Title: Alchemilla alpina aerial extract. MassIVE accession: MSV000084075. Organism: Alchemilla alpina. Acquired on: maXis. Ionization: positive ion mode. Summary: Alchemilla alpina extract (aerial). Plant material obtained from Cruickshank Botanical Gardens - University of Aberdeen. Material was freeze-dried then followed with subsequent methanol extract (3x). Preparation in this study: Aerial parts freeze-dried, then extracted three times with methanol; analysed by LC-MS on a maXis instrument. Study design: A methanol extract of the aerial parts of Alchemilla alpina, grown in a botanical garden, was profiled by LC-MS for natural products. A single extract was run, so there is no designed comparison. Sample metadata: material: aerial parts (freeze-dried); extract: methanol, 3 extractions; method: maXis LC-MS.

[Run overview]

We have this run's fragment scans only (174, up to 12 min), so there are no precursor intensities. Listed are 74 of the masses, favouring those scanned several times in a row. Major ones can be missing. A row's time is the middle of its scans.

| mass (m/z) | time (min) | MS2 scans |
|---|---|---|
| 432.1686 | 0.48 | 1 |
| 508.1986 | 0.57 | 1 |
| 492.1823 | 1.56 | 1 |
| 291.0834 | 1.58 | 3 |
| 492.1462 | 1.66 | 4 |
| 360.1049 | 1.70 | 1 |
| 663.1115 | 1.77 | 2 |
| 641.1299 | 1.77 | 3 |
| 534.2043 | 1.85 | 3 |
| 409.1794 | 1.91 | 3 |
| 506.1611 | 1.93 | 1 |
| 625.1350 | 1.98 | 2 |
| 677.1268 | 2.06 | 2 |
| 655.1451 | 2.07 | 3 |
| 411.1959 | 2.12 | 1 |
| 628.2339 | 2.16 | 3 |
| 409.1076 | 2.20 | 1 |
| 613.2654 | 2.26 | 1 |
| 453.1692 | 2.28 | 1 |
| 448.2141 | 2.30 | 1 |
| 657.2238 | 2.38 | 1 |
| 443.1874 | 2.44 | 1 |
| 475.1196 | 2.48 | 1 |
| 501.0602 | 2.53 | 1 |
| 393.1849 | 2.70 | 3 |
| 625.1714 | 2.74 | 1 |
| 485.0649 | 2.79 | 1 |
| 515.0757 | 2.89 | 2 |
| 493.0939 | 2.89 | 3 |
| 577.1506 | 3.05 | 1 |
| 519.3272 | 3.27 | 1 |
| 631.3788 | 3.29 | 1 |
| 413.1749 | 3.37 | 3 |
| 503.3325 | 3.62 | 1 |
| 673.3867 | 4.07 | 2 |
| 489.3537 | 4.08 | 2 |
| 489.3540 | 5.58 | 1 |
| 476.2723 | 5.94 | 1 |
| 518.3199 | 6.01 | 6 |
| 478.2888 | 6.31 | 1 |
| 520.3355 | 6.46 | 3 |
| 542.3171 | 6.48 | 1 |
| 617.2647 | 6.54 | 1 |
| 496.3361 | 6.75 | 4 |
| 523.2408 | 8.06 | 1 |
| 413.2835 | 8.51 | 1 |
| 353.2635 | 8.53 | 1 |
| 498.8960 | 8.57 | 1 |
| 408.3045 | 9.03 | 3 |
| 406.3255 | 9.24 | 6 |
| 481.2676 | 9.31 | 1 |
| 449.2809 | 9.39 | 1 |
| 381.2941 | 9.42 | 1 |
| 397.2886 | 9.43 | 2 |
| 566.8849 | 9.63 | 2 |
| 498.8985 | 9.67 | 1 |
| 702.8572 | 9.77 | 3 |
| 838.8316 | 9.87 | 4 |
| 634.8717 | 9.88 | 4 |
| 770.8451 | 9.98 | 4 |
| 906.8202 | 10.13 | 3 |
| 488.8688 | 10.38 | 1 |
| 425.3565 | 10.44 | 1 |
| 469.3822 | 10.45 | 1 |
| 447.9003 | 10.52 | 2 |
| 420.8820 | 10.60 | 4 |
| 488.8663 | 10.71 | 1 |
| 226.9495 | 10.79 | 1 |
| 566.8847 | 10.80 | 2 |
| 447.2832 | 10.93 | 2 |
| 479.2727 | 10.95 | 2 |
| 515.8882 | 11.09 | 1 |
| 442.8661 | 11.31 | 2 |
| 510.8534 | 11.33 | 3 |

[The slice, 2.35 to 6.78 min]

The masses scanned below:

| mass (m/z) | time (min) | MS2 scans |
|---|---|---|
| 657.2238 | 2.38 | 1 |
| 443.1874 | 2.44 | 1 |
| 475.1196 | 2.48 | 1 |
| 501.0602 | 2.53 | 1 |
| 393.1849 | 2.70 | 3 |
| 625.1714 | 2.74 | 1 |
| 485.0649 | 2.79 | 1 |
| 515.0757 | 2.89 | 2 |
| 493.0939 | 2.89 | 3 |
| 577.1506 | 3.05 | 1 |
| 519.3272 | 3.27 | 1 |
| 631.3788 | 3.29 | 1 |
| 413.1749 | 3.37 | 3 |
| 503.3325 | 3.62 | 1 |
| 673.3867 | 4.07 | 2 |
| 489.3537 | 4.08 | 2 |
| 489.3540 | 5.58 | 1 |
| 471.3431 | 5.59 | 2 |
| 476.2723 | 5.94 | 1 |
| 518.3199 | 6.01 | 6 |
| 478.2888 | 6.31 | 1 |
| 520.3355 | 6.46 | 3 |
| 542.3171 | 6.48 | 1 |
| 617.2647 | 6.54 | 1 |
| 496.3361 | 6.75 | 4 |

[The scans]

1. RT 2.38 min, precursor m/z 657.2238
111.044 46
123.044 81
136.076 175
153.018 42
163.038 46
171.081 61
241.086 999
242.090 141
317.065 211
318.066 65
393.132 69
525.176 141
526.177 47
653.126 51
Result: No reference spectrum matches. Formula candidates: C32H37N2O13+ 0.19. By mass alone: 136.076 C8H10NO+. Possible markers: 136.076 (tyrosine immonium).

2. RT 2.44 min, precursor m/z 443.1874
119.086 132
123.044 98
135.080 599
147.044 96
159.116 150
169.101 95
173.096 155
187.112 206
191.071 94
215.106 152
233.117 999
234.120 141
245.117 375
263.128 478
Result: C21H30O10, [M+H]+: CC(C=CC1(O)C(C)=CC(=O)CC1(C)COC1OC(CO)C(O)C(O)C1O)=CC(=O)O or an isomer (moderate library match). Class: Lipids and lipid-like molecules / Prenol lipids.
Annotated peaks: 119.086: C9H11+ | 135.080: C9H11O+ | 159.116: C12H15+ | 169.101: C13H13+ | 173.096: C12H13O+ | 187.112: C13H15O+ | 215.106: C14H15O2+ | 233.117: C14H17O3+ | 245.117: C15H17O3+ | 263.128: C15H19O4+

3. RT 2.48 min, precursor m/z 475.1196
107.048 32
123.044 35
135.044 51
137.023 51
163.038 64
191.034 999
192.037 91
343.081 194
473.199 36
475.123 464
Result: Best ion formula, uncertain: C23H23O11+. Confidence 0.86.
Annotated peaks: 135.044: C8H7O2+ | 137.023: C7H5O3+ | 163.038: C9H7O3+ | 191.034: C10H7O4+ | 343.081: C18H15O7+ | 475.123: C23H23O11+ (precursor)

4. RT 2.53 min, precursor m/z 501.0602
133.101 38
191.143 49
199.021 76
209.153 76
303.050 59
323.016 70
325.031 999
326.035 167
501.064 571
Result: [M+Na]+ of C21H18O13; probably Quercetin-3-O-glucuronide, O=C(O)C1OC(Oc2c(-c3ccc(O)c(O)c3)oc3cc(O)cc(O)c3c2=O)C(O)C(O)C1O or a near isomer. Confidence 0.72. Likely class: Flavonoids.
Annotated peaks: 199.021: C6H8NaO6+ | 303.050: C15H11O7+ | 323.016: C15H8NaO7+ | 325.031: C15H10NaO7+ | 501.064: C21H18NaO13+ (precursor)

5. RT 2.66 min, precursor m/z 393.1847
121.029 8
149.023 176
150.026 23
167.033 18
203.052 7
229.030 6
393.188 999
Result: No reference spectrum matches. Formula: undetermined.

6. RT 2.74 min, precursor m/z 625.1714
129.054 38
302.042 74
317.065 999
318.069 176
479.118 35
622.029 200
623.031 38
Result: [M+H]+, C28H32O16, COc1cc(-c2oc3cc(O)cc(O)c3c(=O)c2OC2OC(COC3OC(C)C(O)C(O)C3O)C(O)C(O)C2O)ccc1O, isorhamnetin-3-O-rutinoside [level 2] The spectrum does not separate it from Isorhamnetin 3-O-neohesperidoside (COc1cc(-c2oc3cc(O)cc(O)c3c(=O)c2OC2OC(CO)C(O)C(O)C2OC2OC(C)C(O)C(O)C2O)ccc1O). (Phenylpropanoids and polyketides / Flavonoids).
Annotated peaks: 129.054: C6H9O3+ | 317.065: C16H13O7+ | 479.118: C22H23O12+

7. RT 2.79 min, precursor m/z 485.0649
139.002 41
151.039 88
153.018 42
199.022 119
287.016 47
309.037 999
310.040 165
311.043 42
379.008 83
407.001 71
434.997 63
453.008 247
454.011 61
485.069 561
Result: Ion C21H18NaO12+, likely [M+Na]+ of C21H18O12; structure open. Confidence 0.78.
Annotated peaks: 151.039: C8H7O3+ | 153.018: C7H5O4+ | 199.022: C6H8NaO6+ | 287.016: C12H8NaO7+ | 309.037: C15H10NaO6+ | 485.069: C21H18NaO12+ (precursor)

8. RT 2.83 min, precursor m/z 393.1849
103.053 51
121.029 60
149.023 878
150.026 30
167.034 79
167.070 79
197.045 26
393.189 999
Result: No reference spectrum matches. Formula: undetermined.

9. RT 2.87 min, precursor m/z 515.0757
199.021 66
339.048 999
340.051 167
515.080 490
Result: Ion C22H20NaO13+, likely [M+Na]+ of C22H20O13; structure open. Confidence 0.82. Likely class: Flavonoids.
Annotated peaks: 199.021: C6H8NaO6+ | 339.048: C16H12NaO7+ | 515.080: C22H20NaO13+ (precursor)

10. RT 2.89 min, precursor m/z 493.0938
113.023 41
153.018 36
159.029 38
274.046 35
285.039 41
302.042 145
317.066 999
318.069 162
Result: Comes out with scan 9, and the two masses fit one molecule, C22H20O13, as [M+Na]+ there and [M+H]+ here. So this ion is probably C22H21O13+.
Annotated peaks: 113.023: C5H5O3+ | 285.039: C15H9O6+ | 302.042: C15H10O7+• | 317.066: C16H13O7+

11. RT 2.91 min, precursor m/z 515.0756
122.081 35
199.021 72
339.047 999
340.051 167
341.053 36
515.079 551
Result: Ion C22H20NaO13+, likely [M+Na]+ of C22H20O13; structure open. Confidence 0.81. Likely class: Flavonoids.
Annotated peaks: 199.021: C6H8NaO6+ | 339.047: C16H12NaO7+ | 515.079: C22H20NaO13+ (precursor)

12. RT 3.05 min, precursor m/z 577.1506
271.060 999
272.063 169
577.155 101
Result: The ion is C27H29O14+. Confidence 1.00. Likely class: Flavonoids.
Annotated peaks: 271.060: C15H11O5+ | 577.155: C27H29O14+ (precursor)

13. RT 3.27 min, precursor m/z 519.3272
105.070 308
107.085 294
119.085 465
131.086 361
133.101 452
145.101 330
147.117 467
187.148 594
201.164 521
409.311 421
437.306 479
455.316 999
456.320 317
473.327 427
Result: Tentatively CC1(C)CCC2(C(=O)O)CCC3(C)C(=CCC4C5(C)CC(O)C(O)C(C)(C(=O)O)C5CCC43C)C2C1O or a related isomer (C30H46O7, [M+H]+). Confidence 0.69. Likely class: Prenol lipids.
Annotated peaks: 105.070: C8H9+ | 107.085: C8H11+ | 119.085: C9H11+ | 131.086: C10H11+ | 133.101: C10H13+ | 145.101: C11H13+ | 147.117: C11H15+ | 187.148: C14H19+ | 201.164: C15H21+ | 409.311: C28H41O2+ | 437.306: C29H41O3+ | 455.316: C29H43O4+ | 473.327: C29H45O5+

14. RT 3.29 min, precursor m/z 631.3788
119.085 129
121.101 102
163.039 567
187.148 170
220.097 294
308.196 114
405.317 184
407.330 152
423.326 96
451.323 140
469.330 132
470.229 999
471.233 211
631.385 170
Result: Best ion formula, uncertain: C36H55O9+. Confidence 0.83.
Annotated peaks: 119.085: C9H11+ | 121.101: C9H13+ | 163.039: C9H7O3+ | 187.148: C14H19+ | 407.330: C29H43O+ | 423.326: C29H43O2+ | 469.330: C30H45O4+ | 470.229: C27H34O7+• | 631.385: C36H55O9+ (precursor)

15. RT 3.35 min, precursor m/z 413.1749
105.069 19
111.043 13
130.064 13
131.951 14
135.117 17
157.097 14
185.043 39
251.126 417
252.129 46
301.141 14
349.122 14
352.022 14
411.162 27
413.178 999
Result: Ion C18H30NaO9+, likely [M+Na]+ of C18H30O9; structure open. Confidence 0.71.
Annotated peaks: 105.069: C8H9+ | 135.117: C10H15+ | 185.043: C6H10NaO5+ | 251.126: C12H20NaO4+ | 413.178: C18H30NaO9+ (precursor)

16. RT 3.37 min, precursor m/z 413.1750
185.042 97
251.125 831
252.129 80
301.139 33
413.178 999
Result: Ion C18H30NaO9+, likely [M+Na]+ of C18H30O9; structure open. A better scan would help confirm this. Confidence 0.72.
Annotated peaks: 185.042: C6H10NaO5+ | 251.125: C12H20NaO4+ | 413.178: C18H30NaO9+ (precursor)

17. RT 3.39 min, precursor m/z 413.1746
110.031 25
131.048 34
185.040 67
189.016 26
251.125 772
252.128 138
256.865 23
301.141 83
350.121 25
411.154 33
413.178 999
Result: Ion C18H30NaO9+, likely [M+Na]+ of C18H30O9; structure open. Confidence 0.77.
Annotated peaks: 131.048: C9H7O+ | 251.125: C12H20NaO4+ | 413.178: C18H30NaO9+ (precursor)

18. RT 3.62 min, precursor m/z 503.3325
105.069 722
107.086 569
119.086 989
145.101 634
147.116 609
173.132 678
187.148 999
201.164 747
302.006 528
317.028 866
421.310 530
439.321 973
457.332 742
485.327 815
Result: The ion is C30H47O6+. Confidence 1.00.
Annotated peaks: 105.069: C8H9+ | 107.086: C8H11+ | 119.086: C9H11+ | 145.101: C11H13+ | 147.116: C11H15+ | 173.132: C13H17+ | 187.148: C14H19+ | 201.164: C15H21+ | 421.310: C29H41O2+ | 439.321: C29H43O3+ | 457.332: C29H45O4+ | 485.327: C30H45O5+
Structure candidates for C30H46O6 [M+H]+, most likely first: 0.08 ilexgeninA, CC1CCC2(C(=O)O)CCC3(C)C(=CCC4C5(C)CCC(O)C(C)(C(=O)O)C5CCC43C)C2C1(C)O | 0.05 Medicagenic acid, CC1(C)CCC2(C(=O)O)CCC3(C)C(=CCC4C5(C)CC(O)C(O)C(C)(C(=O)O)C5CCC43C)C2C1 | 0.04 1-Hydroxy-2-oxopomolic acid, CC1CCC2(C(=O)O)CCC3(C)C(=CCC4C5(C)C(O)C(=O)C(O)C(C)(C)C5CCC43C)C2C1(C)O | 0.83 not listed

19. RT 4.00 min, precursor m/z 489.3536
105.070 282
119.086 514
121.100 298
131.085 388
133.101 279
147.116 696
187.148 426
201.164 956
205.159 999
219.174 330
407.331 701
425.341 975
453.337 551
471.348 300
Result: Ion C30H49O5+, likely [M+H]+ of C30H48O5; structure open. Confidence 0.97. Likely class: Prenol lipids.
Annotated peaks: 105.070: C8H9+ | 119.086: C9H11+ | 121.100: C9H13+ | 131.085: C10H11+ | 133.101: C10H13+ | 147.116: C11H15+ | 187.148: C14H19+ | 201.164: C15H21+ | 205.159: C14H21O+ | 219.174: C15H23O+ | 407.331: C29H43O+ | 425.341: C29H45O2+ | 453.337: C30H45O3+ | 471.348: C30H47O4+

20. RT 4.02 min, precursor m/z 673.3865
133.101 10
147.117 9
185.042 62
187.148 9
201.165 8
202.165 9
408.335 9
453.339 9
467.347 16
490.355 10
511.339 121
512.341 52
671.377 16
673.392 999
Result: Ion C36H58NaO10+, likely [M+Na]+ of C36H58O10; structure open. Confidence 0.91. Likely class: Prenol lipids.
Annotated peaks: 133.101: C10H13+ | 147.117: C11H15+ | 185.042: C6H10NaO5+ | 187.148: C14H19+ | 467.347: C29H48NaO3+ | 511.339: C30H48NaO5+ | 673.392: C36H58NaO10+ (precursor)
Structure candidates for C36H58O10 [M+Na]+, most likely first: 0.07 Pedunculoside, CC1CCC2(C(=O)OC3OC(CO)C(O)C(O)C3O)CCC3(C)C(=CCC4C5(C)CCC(O)C(C)(CO)C5CCC43C)C2C1(C)O | 0.04 CC1C(CO)CCC2(C(=O)OC3OC(CO)C(O)C(O)C3O)CCC3(C)C(=CCC4C5(C)CC(O)C(O)C(C)(C)C5CCC43C)C12 | 0.03 Rosamultin, CC1CCC2(C(=O)OC3OC(CO)C(O)C(O)C3O)CCC3(C)C(=CCC4C5(C)CC(O)C(O)C(C)(C)C5CCC43C)C2C1(C)O | 0.86 not listed

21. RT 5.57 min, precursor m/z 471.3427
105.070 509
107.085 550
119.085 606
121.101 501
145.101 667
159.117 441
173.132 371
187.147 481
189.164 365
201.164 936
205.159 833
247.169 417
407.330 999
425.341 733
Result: The ion is C30H47O4+. Confidence 1.00. Likely class: Prenol lipids.
Annotated peaks: 105.070: C8H9+ | 107.085: C8H11+ | 119.085: C9H11+ | 121.101: C9H13+ | 145.101: C11H13+ | 159.117: C12H15+ | 173.132: C13H17+ | 187.147: C14H19+ | 189.164: C14H21+ | 201.164: C15H21+ | 205.159: C14H21O+ | 247.169: C16H23O2+ | 407.330: C29H43O+ | 425.341: C29H45O2+

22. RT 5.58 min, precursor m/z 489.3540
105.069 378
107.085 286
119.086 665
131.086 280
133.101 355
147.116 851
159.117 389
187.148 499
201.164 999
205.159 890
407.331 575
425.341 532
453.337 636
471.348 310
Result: euscaphic acid, CC1CCC2(C(=O)O)CCC3(C)C(=CCC4C5(C)CC(O)C(O)C(C)(C)C5CCC43C)C2C1(C)O or a close isomer (C30H48O5, [M+H]+). Confidence 0.91. Likely class: Prenol lipids.
Annotated peaks: 105.069: C8H9+ | 107.085: C8H11+ | 119.086: C9H11+ | 131.086: C10H11+ | 133.101: C10H13+ | 147.116: C11H15+ | 159.117: C12H15+ | 187.148: C14H19+ | 201.164: C15H21+ | 205.159: C14H21O+ | 407.331: C29H43O+ | 425.341: C29H45O2+ | 453.337: C30H45O3+ | 471.348: C30H47O4+
Structure candidates for C30H48O5 [M+H]+, most likely first: 0.24 euscaphic acid, CC1CCC2(C(=O)O)CCC3(C)C(=CCC4C5(C)CC(O)C(O)C(C)(C)C5CCC43C)C2C1(C)O | 0.07 arjunic acid, CC1(C)CCC2(C(=O)O)CCC3(C)C(=CCC4C5(C)CC(O)C(O)C(C)(C)C5CCC43C)C2C1O | 0.04 CC(C(=O)O)C1(O)CCC2C3=CCC4C5(C)CC(O)C(O)C(C)(C)C5CCC4(C)C3(C)CCC21C | 0.04 CC1(C)CCC2(C(=O)O)CCC3(C)C(=CCC4C5(C)CC(O)C(O)C(C)(C)C5CCC43C)C2(O)C1 | 0.61 not listed

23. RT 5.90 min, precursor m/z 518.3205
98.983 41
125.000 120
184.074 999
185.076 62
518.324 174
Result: Likely the lipid LPC 18:3 (C26H48NO7P, [M+H]+). Confidence 0.83.
Annotated peaks: 98.983: H4O4P+ | 125.000: C2H6O4P+ | 184.074: C5H15NO4P+ | 518.324: C26H49NO7P+ (precursor)

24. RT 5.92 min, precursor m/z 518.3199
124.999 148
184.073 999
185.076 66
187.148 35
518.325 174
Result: Likely the lipid LPC 18:3 (C26H48NO7P, [M+H]+). Confidence 0.83.
Annotated peaks: 124.999: C2H6O4P+ | 184.073: C5H15NO4P+ | 518.325: C26H49NO7P+ (precursor)

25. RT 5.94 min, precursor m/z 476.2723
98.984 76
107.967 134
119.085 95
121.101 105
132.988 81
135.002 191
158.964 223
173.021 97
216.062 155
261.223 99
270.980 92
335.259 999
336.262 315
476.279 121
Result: Level 3: LPE 18:3 | C23H42NO7P | [M+H]+.
Annotated peaks: 98.984: H4O4P+ | 119.085: C9H11+ | 121.101: C9H13+ | 173.021: C3H10O6P+ | 216.062: C5H15NO6P+ | 335.259: C21H35O3+ | 476.279: C23H43NO7P+ (precursor)

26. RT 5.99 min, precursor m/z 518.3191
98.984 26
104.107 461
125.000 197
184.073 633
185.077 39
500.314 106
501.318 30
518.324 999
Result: Fragments are those of a lysophosphatidylcholine. Mass fits LPC 18:3, C26H48NO7P, as [M+H]+.
Annotated peaks: 98.984: H4O4P+ | 104.107: C5H14NO+ | 125.000: C2H6O4P+ | 184.073: C5H15NO4P+ | 500.314: C26H47NO6P+ | 518.324: C26H49NO7P+ (precursor)

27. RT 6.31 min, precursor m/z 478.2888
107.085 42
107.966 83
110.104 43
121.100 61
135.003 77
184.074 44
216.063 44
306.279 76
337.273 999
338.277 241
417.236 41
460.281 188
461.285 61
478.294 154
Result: Level 3: LPE 18:2 | C23H44NO7P | [M+H]+.
Annotated peaks: 107.085: C8H11+ | 121.100: C9H13+ | 216.063: C5H15NO6P+ | 306.279: C20H36NO+ | 337.273: C21H37O3+ | 460.281: C23H43NO6P+ | 478.294: C23H45NO7P+ (precursor)

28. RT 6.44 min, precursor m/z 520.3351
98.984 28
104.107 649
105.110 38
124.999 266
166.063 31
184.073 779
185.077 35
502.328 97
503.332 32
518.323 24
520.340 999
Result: Fragments are those of a lysophosphatidylcholine. Mass fits LPC 18:2, C26H50NO7P, as [M+H]+.
Annotated peaks: 104.107: C5H14NO+ | 124.999: C2H6O4P+ | 184.073: C5H15NO4P+ | 502.328: C26H49NO6P+ | 520.340: C26H51NO7P+ (precursor)

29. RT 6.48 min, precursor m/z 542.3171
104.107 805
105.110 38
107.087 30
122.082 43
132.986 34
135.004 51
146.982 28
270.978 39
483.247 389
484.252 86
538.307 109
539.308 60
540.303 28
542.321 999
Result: Appears at about the same time as scan 28, and the two masses fit one molecule, C26H50NO7P, as [M+H]+ there and [M+Na]+ here. Likely the lipid LPC 18:2 (C26H50NO7P, [M+Na]+). Confidence 0.76.
Annotated peaks: 104.107: C5H14NO+ | 122.082: C4H12NO3+ | 483.247: C23H41NaO7P+ | 542.321: C26H50NNaO7P+ (precursor)

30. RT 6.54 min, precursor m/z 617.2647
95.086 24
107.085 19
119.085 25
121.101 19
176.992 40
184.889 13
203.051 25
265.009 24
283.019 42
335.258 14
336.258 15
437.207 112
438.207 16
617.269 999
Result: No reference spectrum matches. Formula: undetermined. Mass differences fit C6H12O6 to 437.207. By mass alone: 121.101 C9H13+, 119.085 C9H11+, 107.085 C8H11+, 95.086 C7H11+.

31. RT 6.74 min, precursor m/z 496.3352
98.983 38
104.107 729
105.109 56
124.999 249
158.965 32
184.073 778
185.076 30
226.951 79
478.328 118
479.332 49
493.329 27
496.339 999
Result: lysophosphatidylcholine; LPC 16:0; C24H50NO7P; [M+H]+.
Annotated peaks: 98.983: H4O4P+ | 104.107: C5H14NO+ | 124.999: C2H6O4P+ | 184.073: C5H15NO4P+ | 478.328: C24H49NO6P+

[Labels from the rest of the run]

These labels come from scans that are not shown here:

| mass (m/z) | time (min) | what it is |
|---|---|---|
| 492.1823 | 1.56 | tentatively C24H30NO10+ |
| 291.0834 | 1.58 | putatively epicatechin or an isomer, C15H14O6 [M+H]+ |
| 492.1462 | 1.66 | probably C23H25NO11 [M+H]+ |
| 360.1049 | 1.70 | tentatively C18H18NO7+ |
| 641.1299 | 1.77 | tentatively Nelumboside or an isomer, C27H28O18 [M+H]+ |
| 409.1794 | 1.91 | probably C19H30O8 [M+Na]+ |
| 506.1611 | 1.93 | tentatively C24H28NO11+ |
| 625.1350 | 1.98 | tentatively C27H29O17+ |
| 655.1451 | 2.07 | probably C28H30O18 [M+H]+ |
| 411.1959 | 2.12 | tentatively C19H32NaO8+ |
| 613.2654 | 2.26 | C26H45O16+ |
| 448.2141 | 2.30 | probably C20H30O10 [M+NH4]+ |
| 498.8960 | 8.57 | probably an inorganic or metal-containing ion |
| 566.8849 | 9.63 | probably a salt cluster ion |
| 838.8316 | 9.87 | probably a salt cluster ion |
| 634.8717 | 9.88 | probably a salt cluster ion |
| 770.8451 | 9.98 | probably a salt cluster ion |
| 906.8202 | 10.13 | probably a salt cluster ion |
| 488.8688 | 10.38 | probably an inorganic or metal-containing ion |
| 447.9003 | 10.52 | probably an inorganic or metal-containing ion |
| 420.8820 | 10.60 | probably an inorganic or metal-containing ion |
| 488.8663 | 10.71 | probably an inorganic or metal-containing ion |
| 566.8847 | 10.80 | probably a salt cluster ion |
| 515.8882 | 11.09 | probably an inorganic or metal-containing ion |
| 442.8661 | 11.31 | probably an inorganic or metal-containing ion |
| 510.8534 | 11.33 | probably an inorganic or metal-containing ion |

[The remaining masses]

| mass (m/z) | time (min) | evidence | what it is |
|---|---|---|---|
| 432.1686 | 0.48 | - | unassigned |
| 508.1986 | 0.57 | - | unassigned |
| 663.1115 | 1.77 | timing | probably [M+Na]+ of the molecule that gives 641.1299 (tentatively Nelumboside or an isomer) |
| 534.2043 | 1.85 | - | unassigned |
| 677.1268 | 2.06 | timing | probably [M+Na]+ of the molecule that gives 655.1451 (C28H30O18) |
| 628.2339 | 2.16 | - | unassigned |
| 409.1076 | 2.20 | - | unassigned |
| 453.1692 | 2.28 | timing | probably [M+Na]+ of the molecule that gives 448.2141 (C20H30O10) |
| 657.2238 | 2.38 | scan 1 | unassigned |
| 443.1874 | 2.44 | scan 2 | tentatively CC(C=CC1(O)C(C)=CC(=O)CC1(C)COC1OC(CO)C(O)C(O)C1O)=CC(=O)O or an isomer, C21H30O10 [M+H]+ |
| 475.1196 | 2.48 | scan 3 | tentatively C23H23O11+ |
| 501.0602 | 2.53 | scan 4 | likely Quercetin-3-O-glucuronide or an isomer, C21H18O13 [M+Na]+ |
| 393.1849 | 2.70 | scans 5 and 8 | unassigned |
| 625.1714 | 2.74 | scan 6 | putatively isorhamnetin-3-O-rutinoside or an isomer, C28H32O16 [M+H]+ |
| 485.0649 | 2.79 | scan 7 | probably C21H18O12 [M+Na]+ |
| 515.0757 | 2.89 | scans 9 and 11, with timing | probably [M+Na]+ of the molecule that gives 493.0939 (C22H20O13) |
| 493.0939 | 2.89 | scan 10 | probably C22H20O13 [M+H]+ |
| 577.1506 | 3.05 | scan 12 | C27H29O14+ |
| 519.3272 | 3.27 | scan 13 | tentatively CC1(C)CCC2(C(=O)O)CCC3(C)C(=CCC4C5(C)CC(O)C(O)C(C)(C(=O)O)C5CCC43C)C2C1O or an isomer, C30H46O7 [M+H]+ |
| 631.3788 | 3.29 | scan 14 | tentatively C36H55O9+ |
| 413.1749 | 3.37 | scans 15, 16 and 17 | probably C18H30O9 [M+Na]+ |
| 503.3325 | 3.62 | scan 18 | C30H47O6+ |
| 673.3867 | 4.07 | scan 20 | probably C36H58O10 [M+Na]+ |
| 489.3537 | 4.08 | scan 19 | probably C30H48O5 [M+H]+ |
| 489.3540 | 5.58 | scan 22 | euscaphic acid or an isomer, C30H48O5 [M+H]+ |
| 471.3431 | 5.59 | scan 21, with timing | probably [M+H-H2O]+ of the molecule that gives 489.3540 (euscaphic acid or an isomer) |
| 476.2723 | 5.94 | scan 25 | LPE 18:3, C23H42NO7P [M+H]+ |
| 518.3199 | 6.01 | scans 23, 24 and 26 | likely LPC 18:3, C26H48NO7P [M+H]+ |
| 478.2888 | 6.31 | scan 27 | LPE 18:2, C23H44NO7P [M+H]+ |
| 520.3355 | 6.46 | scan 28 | LPC 18:2, C26H50NO7P [M+H]+ |
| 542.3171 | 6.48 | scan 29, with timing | probably [M+Na]+ of the molecule that gives 520.3355 (LPC 18:2) |
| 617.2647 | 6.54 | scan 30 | unassigned |
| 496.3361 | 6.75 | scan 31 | LPC 16:0, C24H50NO7P [M+H]+ |
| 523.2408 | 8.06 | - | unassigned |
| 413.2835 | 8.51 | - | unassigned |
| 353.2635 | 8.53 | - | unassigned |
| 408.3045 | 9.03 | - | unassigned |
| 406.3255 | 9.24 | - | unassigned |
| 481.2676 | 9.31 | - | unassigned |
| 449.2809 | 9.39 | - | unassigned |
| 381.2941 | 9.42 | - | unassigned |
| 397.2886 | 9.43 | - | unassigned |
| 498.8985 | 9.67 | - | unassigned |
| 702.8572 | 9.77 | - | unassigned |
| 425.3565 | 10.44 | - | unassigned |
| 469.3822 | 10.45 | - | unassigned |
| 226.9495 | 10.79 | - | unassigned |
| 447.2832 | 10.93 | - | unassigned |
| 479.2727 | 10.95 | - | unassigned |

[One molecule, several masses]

- At 1.77 min, 2 masses probably come from one molecule, tentatively Nelumboside or an isomer (C27H28O18): 641.1299 [M+H]+ and 663.1115 [M+Na]+.
- At 2.07 min, 2 masses probably come from one molecule, C28H30O18: 655.1451 [M+H]+ and 677.1268 [M+Na]+.
- At 2.30 min, 2 masses probably come from one molecule, C20H30O10: 448.2141 [M+NH4]+ and 453.1692 [M+Na]+.
- At 2.89 min, 2 masses probably come from one molecule, C22H20O13: 493.0939 [M+H]+ and 515.0757 [M+Na]+.
- At 5.58 min, 2 masses probably come from one molecule, euscaphic acid or an isomer (C30H48O5): 489.3540 [M+H]+ and 471.3431 [M+H-H2O]+.
- At 6.46 min, 2 masses probably come from one molecule, LPC 18:2 (C26H50NO7P): 520.3355 [M+H]+ and 542.3171 [M+Na]+.